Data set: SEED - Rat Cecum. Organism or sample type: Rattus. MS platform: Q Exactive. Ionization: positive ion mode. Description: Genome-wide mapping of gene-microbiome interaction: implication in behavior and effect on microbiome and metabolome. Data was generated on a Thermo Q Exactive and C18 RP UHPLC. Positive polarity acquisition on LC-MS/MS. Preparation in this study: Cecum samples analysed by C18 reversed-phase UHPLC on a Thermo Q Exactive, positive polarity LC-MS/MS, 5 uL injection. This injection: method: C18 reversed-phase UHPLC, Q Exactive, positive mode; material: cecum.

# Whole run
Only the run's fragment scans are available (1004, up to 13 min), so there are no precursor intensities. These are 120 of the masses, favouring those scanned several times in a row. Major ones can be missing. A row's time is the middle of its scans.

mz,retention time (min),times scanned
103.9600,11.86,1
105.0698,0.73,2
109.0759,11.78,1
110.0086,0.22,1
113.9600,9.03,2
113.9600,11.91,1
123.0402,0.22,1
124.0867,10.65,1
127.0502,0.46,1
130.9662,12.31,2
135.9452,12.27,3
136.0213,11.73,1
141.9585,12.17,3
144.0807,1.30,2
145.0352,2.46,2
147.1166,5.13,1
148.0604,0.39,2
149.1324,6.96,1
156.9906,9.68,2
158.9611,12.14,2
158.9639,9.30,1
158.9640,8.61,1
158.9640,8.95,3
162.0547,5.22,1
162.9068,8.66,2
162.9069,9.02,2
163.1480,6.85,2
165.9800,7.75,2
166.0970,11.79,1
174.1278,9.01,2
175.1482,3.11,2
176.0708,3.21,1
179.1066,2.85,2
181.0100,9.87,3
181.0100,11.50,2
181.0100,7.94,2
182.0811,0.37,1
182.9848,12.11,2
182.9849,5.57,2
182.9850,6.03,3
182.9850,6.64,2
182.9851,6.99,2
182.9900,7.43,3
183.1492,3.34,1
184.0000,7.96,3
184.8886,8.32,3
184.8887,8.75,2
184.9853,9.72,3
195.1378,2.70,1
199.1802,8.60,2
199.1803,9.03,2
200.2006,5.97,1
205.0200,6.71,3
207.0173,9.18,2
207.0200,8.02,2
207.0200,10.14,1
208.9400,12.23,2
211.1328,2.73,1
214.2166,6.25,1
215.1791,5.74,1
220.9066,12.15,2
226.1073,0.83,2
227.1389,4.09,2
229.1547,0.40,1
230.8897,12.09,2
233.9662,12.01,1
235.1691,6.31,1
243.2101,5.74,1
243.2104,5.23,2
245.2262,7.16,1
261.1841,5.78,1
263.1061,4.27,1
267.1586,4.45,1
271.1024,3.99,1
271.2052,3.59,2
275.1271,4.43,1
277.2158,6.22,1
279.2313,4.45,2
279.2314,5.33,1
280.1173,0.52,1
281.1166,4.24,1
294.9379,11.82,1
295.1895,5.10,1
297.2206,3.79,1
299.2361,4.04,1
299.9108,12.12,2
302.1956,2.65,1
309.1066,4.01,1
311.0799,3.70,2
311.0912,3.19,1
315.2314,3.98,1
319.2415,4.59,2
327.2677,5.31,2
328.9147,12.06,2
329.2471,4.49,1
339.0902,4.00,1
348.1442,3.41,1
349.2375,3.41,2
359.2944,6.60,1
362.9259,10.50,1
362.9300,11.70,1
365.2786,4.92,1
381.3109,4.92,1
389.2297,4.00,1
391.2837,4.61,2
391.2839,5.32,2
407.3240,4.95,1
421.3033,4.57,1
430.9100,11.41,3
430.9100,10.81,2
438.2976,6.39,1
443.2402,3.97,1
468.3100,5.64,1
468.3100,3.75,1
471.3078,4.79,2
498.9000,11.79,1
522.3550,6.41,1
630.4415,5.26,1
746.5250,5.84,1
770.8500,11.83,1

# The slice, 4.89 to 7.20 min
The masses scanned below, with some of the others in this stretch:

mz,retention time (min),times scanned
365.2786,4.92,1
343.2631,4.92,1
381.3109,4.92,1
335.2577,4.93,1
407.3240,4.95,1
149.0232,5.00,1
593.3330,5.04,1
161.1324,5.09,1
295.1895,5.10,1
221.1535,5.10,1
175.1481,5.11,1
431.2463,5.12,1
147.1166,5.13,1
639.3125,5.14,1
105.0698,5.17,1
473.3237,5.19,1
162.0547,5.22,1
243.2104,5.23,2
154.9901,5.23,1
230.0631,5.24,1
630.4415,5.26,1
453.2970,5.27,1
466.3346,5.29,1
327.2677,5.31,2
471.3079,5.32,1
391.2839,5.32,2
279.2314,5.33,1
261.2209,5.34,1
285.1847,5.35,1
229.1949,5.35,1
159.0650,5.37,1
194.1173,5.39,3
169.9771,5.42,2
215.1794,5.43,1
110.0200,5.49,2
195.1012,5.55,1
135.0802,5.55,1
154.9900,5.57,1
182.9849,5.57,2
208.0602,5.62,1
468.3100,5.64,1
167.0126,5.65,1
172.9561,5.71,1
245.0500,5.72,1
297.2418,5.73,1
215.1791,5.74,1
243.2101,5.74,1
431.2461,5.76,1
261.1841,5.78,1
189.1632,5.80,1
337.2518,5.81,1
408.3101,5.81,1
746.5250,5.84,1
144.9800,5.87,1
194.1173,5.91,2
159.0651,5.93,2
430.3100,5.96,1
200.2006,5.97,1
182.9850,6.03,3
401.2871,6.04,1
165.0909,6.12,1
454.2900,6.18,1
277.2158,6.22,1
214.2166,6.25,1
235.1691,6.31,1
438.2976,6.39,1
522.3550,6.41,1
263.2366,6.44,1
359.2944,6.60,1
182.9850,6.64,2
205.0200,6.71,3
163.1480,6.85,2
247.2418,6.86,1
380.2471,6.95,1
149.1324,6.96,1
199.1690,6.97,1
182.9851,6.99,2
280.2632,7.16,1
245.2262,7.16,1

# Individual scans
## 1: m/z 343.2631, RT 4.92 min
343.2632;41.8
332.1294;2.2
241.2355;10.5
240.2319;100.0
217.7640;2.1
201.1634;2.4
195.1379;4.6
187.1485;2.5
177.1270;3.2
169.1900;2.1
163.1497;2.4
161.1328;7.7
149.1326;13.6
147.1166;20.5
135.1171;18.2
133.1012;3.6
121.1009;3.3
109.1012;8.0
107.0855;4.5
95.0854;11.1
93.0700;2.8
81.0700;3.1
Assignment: Tentative composition C23H35O2+. This ion alone may not settle the call. Some main peaks are unassigned, so the spectrum may be mixed.

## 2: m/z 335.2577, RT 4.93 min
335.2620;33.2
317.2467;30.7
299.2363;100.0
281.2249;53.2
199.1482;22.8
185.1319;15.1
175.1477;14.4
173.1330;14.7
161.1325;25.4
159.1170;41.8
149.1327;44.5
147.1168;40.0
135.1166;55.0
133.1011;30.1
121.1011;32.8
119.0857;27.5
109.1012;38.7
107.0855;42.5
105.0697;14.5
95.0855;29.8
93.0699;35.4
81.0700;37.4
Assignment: [M+H]+ of C21H34O3; a weak lead is 11-Keto-pregnanediol, CC(O)C1CCC2C3CCC4CC(O)CCC4(C)C3C(=O)CC12C or something close to it. Estimated probability 0.64. Likely class: Steroids and steroid derivatives.
Ranked candidates for C21H34O3 [M+H]+:
- 11-Keto-pregnanediol, CC(O)C1CCC2C3CCC4CC(O)CCC4(C)C3C(=O)CC12C: 11%
- other: 89%
Peak formulas, by exact mass:
- 81.0700 C6H9+
- 93.0699 C7H9+
- 95.0855 C7H11+
- 105.0697 C8H9+
- 107.0855 C8H11+
- 109.1012 C8H13+
- 119.0857 C9H11+
- 121.1011 C9H13+
- 133.1011 C10H13+
- 135.1166 C10H15+
- 147.1168 C11H15+
- 149.1327 C11H17+
- 159.1170 C12H15+
- 161.1325 C12H17+
- 173.1330 C13H17+
- 175.1477 C13H19+
- 299.2363 C21H31O+ loss of 2 H2O
- 317.2467 C21H33O2+ loss of H2O

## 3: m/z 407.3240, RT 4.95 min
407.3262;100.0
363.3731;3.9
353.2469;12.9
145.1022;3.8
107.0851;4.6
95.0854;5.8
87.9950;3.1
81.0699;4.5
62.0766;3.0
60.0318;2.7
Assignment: Composition C22H44N2NaO3+; not identified further. This ion alone may not settle the call.

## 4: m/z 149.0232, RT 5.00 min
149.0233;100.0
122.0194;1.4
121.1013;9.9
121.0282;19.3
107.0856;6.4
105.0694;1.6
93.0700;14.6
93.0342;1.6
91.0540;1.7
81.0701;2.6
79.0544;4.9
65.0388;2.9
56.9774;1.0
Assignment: Composition C8H5O3+; not identified further.

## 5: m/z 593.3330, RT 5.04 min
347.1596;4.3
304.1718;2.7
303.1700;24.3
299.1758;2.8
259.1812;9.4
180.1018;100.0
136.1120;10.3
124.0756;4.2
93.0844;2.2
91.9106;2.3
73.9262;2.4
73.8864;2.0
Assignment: [M+H]+ of C33H44N4O6; best candidate, uncertain: Urobilinogen, CCC1=C(C)C(Cc2[nH]c(Cc3[nH]c(CC4NC(=O)C(C)=C4CC)c(C)c3CCC(=O)O)c(CCC(=O)O)c2C)NC1=O. Estimated probability 0.59. Likely class: Tetrapyrroles and derivatives.
Ranked candidates for C33H44N4O6 [M+H]+:
- Urobilinogen, CCC1=C(C)C(Cc2[nH]c(Cc3[nH]c(CC4NC(=O)C(C)=C4CC)c(C)c3CCC(=O)O)c(CCC(=O)O)c2C)NC1=O: 59%
- CCC1=C(C)C(Cc2[nH]c(Cc3[nH]c(CC4NC(=O)C(CC)=C4C)c(C)c3CCC(=O)O)c(CCC(=O)O)c2C)NC1=O: 8%
- other: 33%
Peak formulas, by exact mass:
- 124.0756 C7H10NO+
- 136.1120 C9H14N+
- 180.1018 C10H14NO2+
- 259.1812 C16H23N2O+
- 303.1700 C17H23N2O3+
- 347.1596 C18H23N2O5+

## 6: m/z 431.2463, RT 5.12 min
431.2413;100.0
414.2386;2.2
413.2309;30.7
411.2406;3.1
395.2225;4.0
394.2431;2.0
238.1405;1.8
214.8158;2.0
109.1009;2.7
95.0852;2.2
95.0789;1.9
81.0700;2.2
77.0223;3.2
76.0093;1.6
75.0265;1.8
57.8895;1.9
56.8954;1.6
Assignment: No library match. Formula: undetermined. Low-mass fragments fit 109.1009 C8H13+, 95.0852 C7H11+, 81.0700 C6H9+.

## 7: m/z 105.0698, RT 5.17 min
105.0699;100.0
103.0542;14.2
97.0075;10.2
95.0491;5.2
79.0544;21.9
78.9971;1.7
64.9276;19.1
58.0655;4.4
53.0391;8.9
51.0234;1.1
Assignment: Composition C8H9+; not identified further. A better scan would help confirm this.

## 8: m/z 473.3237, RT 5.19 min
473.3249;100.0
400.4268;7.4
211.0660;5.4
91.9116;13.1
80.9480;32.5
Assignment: Tentative composition C29H45O5+. A better scan would help confirm this.

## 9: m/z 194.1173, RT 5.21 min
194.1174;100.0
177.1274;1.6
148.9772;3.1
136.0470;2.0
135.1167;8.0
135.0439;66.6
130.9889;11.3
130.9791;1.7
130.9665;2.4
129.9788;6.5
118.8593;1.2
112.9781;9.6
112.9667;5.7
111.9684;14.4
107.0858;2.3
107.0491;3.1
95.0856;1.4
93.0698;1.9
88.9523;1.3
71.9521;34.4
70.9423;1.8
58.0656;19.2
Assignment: C11H16NO2+; most likely C11H16NO2 as [M]+. No structure assigned. Estimated probability 0.81.
Ranked candidates for C11H16NO2 [M]+:
- (4-carboxyphenyl)methyl-trimethylazanium, C[N+](C)(C)Cc1ccc(C(=O)O)cc1: 48%
- (3-carboxyphenyl)methyl-trimethylazanium, C[N+](C)(C)Cc1cccc(C(=O)O)c1: 3%
- other: 49%
Peak formulas, by exact mass:
- 58.0656 C3H8N+
- 107.0491 C7H7O+ loss of C4H9NO
- 135.0439 C8H7O2+ loss of C3H9N
- 135.1167 C10H15+ loss of CHNO2
- 194.1174 C11H16NO2+ precursor

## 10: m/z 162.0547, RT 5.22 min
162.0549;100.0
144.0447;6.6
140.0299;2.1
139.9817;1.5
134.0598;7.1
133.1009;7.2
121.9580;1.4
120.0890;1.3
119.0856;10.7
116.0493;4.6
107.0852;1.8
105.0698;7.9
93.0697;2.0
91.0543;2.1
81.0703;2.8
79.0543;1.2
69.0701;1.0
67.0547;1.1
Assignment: C9H8NO2+; most likely C9H7NO2 as [M+H]+. No structure assigned.

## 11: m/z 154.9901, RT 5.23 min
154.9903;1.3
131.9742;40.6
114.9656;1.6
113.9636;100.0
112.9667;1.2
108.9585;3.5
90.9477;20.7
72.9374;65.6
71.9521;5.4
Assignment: Likely inorganic or metal-containing ion. Estimated probability 0.80.

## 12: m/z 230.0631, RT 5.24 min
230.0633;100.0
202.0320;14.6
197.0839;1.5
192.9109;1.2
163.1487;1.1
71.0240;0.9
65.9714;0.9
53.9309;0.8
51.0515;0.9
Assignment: Tentative composition C13H12NOS+. Estimated probability 0.61.
Ranked candidates for C13H11NOS [M+H]+:
- CCN1C(=O)c2cccc3c(S)ccc1c23 (in silico): 13%
- other: 87%
Peak formulas, by exact mass:
- 197.0839 C13H11NO+•
- 202.0320 C11H8NOS+ loss of C2H4
- 230.0633 C13H12NOS+ precursor

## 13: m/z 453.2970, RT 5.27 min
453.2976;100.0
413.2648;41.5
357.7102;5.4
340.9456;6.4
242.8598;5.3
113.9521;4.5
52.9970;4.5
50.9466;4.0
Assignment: Composition C27H42NaO4+; not identified further. This ion alone may not settle the call. Estimated probability 0.97.
Peak formulas, by exact mass:
- 413.2648 C24H38NaO4+ loss of C3H4
- 453.2976 C27H42NaO4+ precursor

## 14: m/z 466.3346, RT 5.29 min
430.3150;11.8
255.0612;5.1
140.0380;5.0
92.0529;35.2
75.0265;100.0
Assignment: [M+H]+ of C27H47NO3S; a weak lead is CSCCNC(=O)CCC(C)C1CCC2C3C(O)CC4CC(O)CCC4(C)C3CCC12C or something close to it. Estimated probability 0.52. Likely class: Steroids and steroid derivatives.
Ranked candidates for C27H47NO3S [M+H]+:
- CSCCNC(=O)CCC(C)C1CCC2C3C(O)CC4CC(O)CCC4(C)C3CCC12C: 20%
- CSCCNC(=O)CCC(C)C1CCC2C3CCC4CC(O)CCC4(C)C3CC(O)C12C: 8%
- CSCCNC(=O)CCC(C)C1CCC2C3CC(O)C4CC(O)CCC4(C)C3CCC12C (in silico): 5%
- other: 67%
Peak formulas, by exact mass:
- 75.0265 C3H7S+
- 92.0529 C3H10NS+
- 140.0380 C3H10NO3S+
- 430.3150 C27H44NOS+ loss of 2 H2O

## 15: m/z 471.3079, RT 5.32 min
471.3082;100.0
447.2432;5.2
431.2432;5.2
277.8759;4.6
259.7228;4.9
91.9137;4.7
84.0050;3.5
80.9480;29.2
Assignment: Tentative composition C27H44NaO5+. A better scan would help confirm this.

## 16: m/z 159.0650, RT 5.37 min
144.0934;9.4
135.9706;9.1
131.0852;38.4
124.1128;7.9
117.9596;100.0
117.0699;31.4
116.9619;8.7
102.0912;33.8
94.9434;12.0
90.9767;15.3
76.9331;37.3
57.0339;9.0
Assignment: Likely inorganic or metal-containing ion. A better scan would help confirm this. Estimated probability 0.78.

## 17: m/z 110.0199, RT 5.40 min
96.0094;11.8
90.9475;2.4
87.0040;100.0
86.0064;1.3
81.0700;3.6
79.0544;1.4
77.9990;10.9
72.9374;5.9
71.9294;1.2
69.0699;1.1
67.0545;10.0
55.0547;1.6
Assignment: Likely inorganic or metal-containing ion. A better scan would help confirm this. Estimated probability 0.90.

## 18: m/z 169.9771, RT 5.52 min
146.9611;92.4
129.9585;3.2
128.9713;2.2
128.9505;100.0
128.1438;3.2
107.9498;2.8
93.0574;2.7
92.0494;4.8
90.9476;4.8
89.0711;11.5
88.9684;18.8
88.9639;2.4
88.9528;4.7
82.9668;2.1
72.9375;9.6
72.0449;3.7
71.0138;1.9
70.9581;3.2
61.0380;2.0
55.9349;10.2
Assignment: Likely inorganic or metal-containing ion. Estimated probability 0.80.

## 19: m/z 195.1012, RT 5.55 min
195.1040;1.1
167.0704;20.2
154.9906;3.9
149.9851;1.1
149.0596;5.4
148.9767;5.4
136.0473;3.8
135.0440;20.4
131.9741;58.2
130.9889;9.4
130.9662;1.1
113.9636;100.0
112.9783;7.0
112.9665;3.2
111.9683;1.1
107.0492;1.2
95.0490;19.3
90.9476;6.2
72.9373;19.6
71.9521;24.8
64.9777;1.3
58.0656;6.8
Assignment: C11H15O3+; most likely C11H14O3 as [M+H]+. No structure assigned. Some main peaks are unassigned, so the spectrum may be mixed.

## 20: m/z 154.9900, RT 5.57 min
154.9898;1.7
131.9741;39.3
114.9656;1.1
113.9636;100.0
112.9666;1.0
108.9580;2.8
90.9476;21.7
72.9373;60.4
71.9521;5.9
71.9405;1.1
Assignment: Likely inorganic or metal-containing ion. Estimated probability 0.80.

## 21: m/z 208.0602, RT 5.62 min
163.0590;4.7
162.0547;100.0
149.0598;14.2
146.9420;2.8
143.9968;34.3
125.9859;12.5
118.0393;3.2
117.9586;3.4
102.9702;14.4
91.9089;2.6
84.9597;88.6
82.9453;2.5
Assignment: C10H10NO4+; most likely C10H9NO4 as [M+H]+. No structure assigned. Some main peaks are unassigned, so the spectrum may be mixed.

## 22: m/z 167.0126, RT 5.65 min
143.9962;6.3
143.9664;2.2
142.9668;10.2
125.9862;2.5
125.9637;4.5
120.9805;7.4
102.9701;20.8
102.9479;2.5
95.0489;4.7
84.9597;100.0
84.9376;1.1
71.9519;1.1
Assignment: Likely inorganic or metal-containing ion. Estimated probability 0.80.

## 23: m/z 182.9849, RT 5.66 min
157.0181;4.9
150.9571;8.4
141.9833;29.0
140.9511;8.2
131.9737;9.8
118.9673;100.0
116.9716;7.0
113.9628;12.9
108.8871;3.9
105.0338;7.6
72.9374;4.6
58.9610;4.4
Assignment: Likely inorganic or metal-containing ion. Estimated probability 0.80.

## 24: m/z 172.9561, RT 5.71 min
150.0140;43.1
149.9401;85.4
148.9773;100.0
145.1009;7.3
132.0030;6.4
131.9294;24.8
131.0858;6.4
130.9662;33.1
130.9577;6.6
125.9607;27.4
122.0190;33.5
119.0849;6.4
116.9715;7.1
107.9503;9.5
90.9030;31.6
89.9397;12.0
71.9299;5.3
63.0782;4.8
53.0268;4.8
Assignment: Likely inorganic or metal-containing ion. Estimated probability 0.80.

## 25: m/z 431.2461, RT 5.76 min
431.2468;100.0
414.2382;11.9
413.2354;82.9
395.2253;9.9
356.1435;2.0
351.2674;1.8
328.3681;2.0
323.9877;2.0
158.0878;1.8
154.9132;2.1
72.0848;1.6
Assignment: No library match. Formula candidates: C25H36ClN2O2+, score 0.43. Neutral losses: H2O to 413.2354, 2 H2O to 395.2253.

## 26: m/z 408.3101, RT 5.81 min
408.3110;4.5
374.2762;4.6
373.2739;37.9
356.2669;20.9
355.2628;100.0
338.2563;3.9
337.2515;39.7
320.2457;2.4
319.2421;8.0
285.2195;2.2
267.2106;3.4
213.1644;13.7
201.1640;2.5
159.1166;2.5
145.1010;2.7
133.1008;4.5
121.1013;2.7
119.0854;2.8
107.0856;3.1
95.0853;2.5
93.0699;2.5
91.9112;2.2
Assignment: C24H42NO4+; most likely C24H38O4 as [M+NH4]+. No structure assigned. Estimated probability 0.94.
Ranked candidates for C24H38O4 [M+NH4]+:
- 12alpha-hydroxy-3-oxo-5beta-cholan-24-oate, CC(CCC(=O)O)C1CCC2C3CCC4CC(=O)CCC4(C)C3CC(O)C12C: 28%
- 7alpha-hydroxy-3-oxo-5beta-cholan-24-oate, CC(CCC(=O)O)C1CCC2C3C(O)CC4CC(=O)CCC4(C)C3CCC12C: 21%
- CC(CCC(=O)O)C1CCC2C3CC(=O)C4CC(O)CCC4(C)C3CCC12C: 3%
- other: 48%
Peak formulas, by exact mass:
- 133.1008 C10H13+
- 213.1644 C16H21+
- 319.2421 C24H31+
- 337.2515 C24H33O+
- 355.2628 C24H35O2+ loss of 2 H2O + NH3
- 373.2739 C24H37O3+ loss of H2O + NH3
- 408.3110 C24H42NO4+ precursor

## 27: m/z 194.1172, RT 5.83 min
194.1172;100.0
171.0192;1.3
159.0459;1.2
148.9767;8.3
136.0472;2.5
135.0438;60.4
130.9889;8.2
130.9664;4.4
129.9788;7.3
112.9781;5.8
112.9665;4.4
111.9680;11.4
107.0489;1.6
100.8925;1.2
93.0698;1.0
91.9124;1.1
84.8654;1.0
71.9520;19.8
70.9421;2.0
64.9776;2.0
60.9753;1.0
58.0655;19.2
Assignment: C11H16NO2+; most likely C11H16NO2 as [M]+. No structure assigned. Estimated probability 0.80.
Ranked candidates for C11H16NO2 [M]+:
- (4-carboxyphenyl)methyl-trimethylazanium, C[N+](C)(C)Cc1ccc(C(=O)O)cc1: 48%
- (3-carboxyphenyl)methyl-trimethylazanium, C[N+](C)(C)Cc1cccc(C(=O)O)c1: 3%
- other: 49%
Peak formulas, by exact mass:
- 58.0655 C3H8N+
- 135.0438 C8H7O2+ loss of C3H9N
- 194.1172 C11H16NO2+ precursor

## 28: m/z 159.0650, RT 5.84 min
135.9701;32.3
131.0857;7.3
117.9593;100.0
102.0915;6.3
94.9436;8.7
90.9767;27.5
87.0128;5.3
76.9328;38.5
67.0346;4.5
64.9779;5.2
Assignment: Likely inorganic or metal-containing ion. A better scan would help confirm this. Estimated probability 0.78.

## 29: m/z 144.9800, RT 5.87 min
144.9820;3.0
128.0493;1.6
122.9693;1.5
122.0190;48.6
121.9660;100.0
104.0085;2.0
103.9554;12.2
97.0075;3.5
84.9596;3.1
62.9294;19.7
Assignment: Likely inorganic or metal-containing ion. Estimated probability 0.80.

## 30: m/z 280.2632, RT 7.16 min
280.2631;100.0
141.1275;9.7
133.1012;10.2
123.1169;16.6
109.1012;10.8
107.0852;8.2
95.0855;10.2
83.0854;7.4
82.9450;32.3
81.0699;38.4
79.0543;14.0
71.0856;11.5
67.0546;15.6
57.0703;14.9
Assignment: Composition C18H34NO+; not identified further. Estimated probability 0.99.
Peak formulas, by exact mass:
- 57.0703 C4H9+
- 67.0546 C5H7+
- 71.0856 C5H11+
- 79.0543 C6H7+
- 81.0699 C6H9+
- 83.0854 C6H11+
- 95.0855 C7H11+
- 107.0852 C8H11+
- 109.1012 C8H13+
- 123.1169 C9H15+
- 133.1012 C10H13+
- 141.1275 C9H17O+
- 280.2631 C18H34NO+ precursor

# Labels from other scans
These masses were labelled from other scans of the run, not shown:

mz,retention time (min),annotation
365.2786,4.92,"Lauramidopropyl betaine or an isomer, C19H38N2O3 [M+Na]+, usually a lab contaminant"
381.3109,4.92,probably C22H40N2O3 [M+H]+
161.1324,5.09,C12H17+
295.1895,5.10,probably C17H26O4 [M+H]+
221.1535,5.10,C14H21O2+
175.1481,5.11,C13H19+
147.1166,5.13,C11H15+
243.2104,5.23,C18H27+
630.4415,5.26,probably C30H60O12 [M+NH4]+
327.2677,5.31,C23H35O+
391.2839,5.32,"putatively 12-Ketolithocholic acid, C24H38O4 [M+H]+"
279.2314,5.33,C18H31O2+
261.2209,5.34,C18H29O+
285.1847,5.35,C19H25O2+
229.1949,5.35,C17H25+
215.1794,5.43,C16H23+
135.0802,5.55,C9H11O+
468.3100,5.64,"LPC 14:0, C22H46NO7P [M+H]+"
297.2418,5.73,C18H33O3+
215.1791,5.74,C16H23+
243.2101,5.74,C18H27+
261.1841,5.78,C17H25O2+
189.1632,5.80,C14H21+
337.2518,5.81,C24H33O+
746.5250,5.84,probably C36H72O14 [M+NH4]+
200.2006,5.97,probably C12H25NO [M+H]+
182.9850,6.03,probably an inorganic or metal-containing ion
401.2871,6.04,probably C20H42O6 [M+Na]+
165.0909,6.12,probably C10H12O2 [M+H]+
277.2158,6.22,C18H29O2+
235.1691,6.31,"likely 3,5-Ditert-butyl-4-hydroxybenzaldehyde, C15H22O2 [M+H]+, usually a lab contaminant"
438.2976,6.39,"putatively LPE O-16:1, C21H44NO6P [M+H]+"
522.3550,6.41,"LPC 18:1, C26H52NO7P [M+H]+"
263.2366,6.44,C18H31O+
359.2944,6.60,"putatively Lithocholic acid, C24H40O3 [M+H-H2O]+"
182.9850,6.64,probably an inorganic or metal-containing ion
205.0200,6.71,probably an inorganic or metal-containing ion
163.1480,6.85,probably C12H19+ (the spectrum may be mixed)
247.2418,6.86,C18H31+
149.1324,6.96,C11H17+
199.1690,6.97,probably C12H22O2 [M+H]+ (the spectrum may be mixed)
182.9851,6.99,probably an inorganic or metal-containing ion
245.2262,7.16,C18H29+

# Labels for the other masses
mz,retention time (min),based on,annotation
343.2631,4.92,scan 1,tentatively C23H35O2+ (the spectrum may be mixed)
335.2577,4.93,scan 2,"tentatively 11-Keto-pregnanediol or an isomer, C21H34O3 [M+H]+"
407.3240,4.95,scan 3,probably C22H44N2NaO3+
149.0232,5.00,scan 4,probably C8H5O3+
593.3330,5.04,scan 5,"tentatively Urobilinogen, C33H44N4O6 [M+H]+"
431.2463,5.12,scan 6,unassigned
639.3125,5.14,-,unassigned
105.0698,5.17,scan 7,probably C8H9+
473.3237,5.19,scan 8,tentatively C29H45O5+
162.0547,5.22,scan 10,probably C9H7NO2 [M+H]+
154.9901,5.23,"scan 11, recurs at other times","probably an inorganic or metal-containing ion (perhaps background, or a peak's tail)"
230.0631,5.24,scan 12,tentatively C13H12NOS+
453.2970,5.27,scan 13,probably C27H42NaO4+
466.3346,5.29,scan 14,"tentatively CSCCNC(=O)CCC(C)C1CCC2C3C(O)CC4CC(O)CCC4(C)C3CCC12C or an isomer, C27H47NO3S [M+H]+"
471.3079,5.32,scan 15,tentatively C27H44NaO5+
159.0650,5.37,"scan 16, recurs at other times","probably an inorganic or metal-containing ion (perhaps background, or a peak's tail)"
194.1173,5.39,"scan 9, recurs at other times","probably C11H16NO2 [M]+ (perhaps background, or a peak's tail)"
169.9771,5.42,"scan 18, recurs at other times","probably an inorganic or metal-containing ion (perhaps background, or a peak's tail)"
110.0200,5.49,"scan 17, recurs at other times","probably an inorganic or metal-containing ion (perhaps background, or a peak's tail)"
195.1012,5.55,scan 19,probably C11H14O3 [M+H]+ (the spectrum may be mixed)
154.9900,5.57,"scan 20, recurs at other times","probably an inorganic or metal-containing ion (perhaps background, or a peak's tail)"
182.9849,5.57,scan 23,probably an inorganic or metal-containing ion
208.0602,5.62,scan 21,probably C10H9NO4 [M+H]+ (the spectrum may be mixed)
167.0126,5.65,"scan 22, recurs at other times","probably an inorganic or metal-containing ion (perhaps background, or a peak's tail)"
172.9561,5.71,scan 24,probably an inorganic or metal-containing ion
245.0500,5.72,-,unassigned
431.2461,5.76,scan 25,unassigned
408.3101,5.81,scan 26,probably C24H38O4 [M+NH4]+
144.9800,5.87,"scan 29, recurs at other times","probably an inorganic or metal-containing ion (perhaps background, or a peak's tail)"
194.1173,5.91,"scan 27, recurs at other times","probably C11H16NO2 [M]+ (perhaps background, or a peak's tail)"
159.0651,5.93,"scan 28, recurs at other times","probably an inorganic or metal-containing ion (perhaps background, or a peak's tail)"
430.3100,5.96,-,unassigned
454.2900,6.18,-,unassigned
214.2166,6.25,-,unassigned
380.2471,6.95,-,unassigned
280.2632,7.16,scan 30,C18H34NO+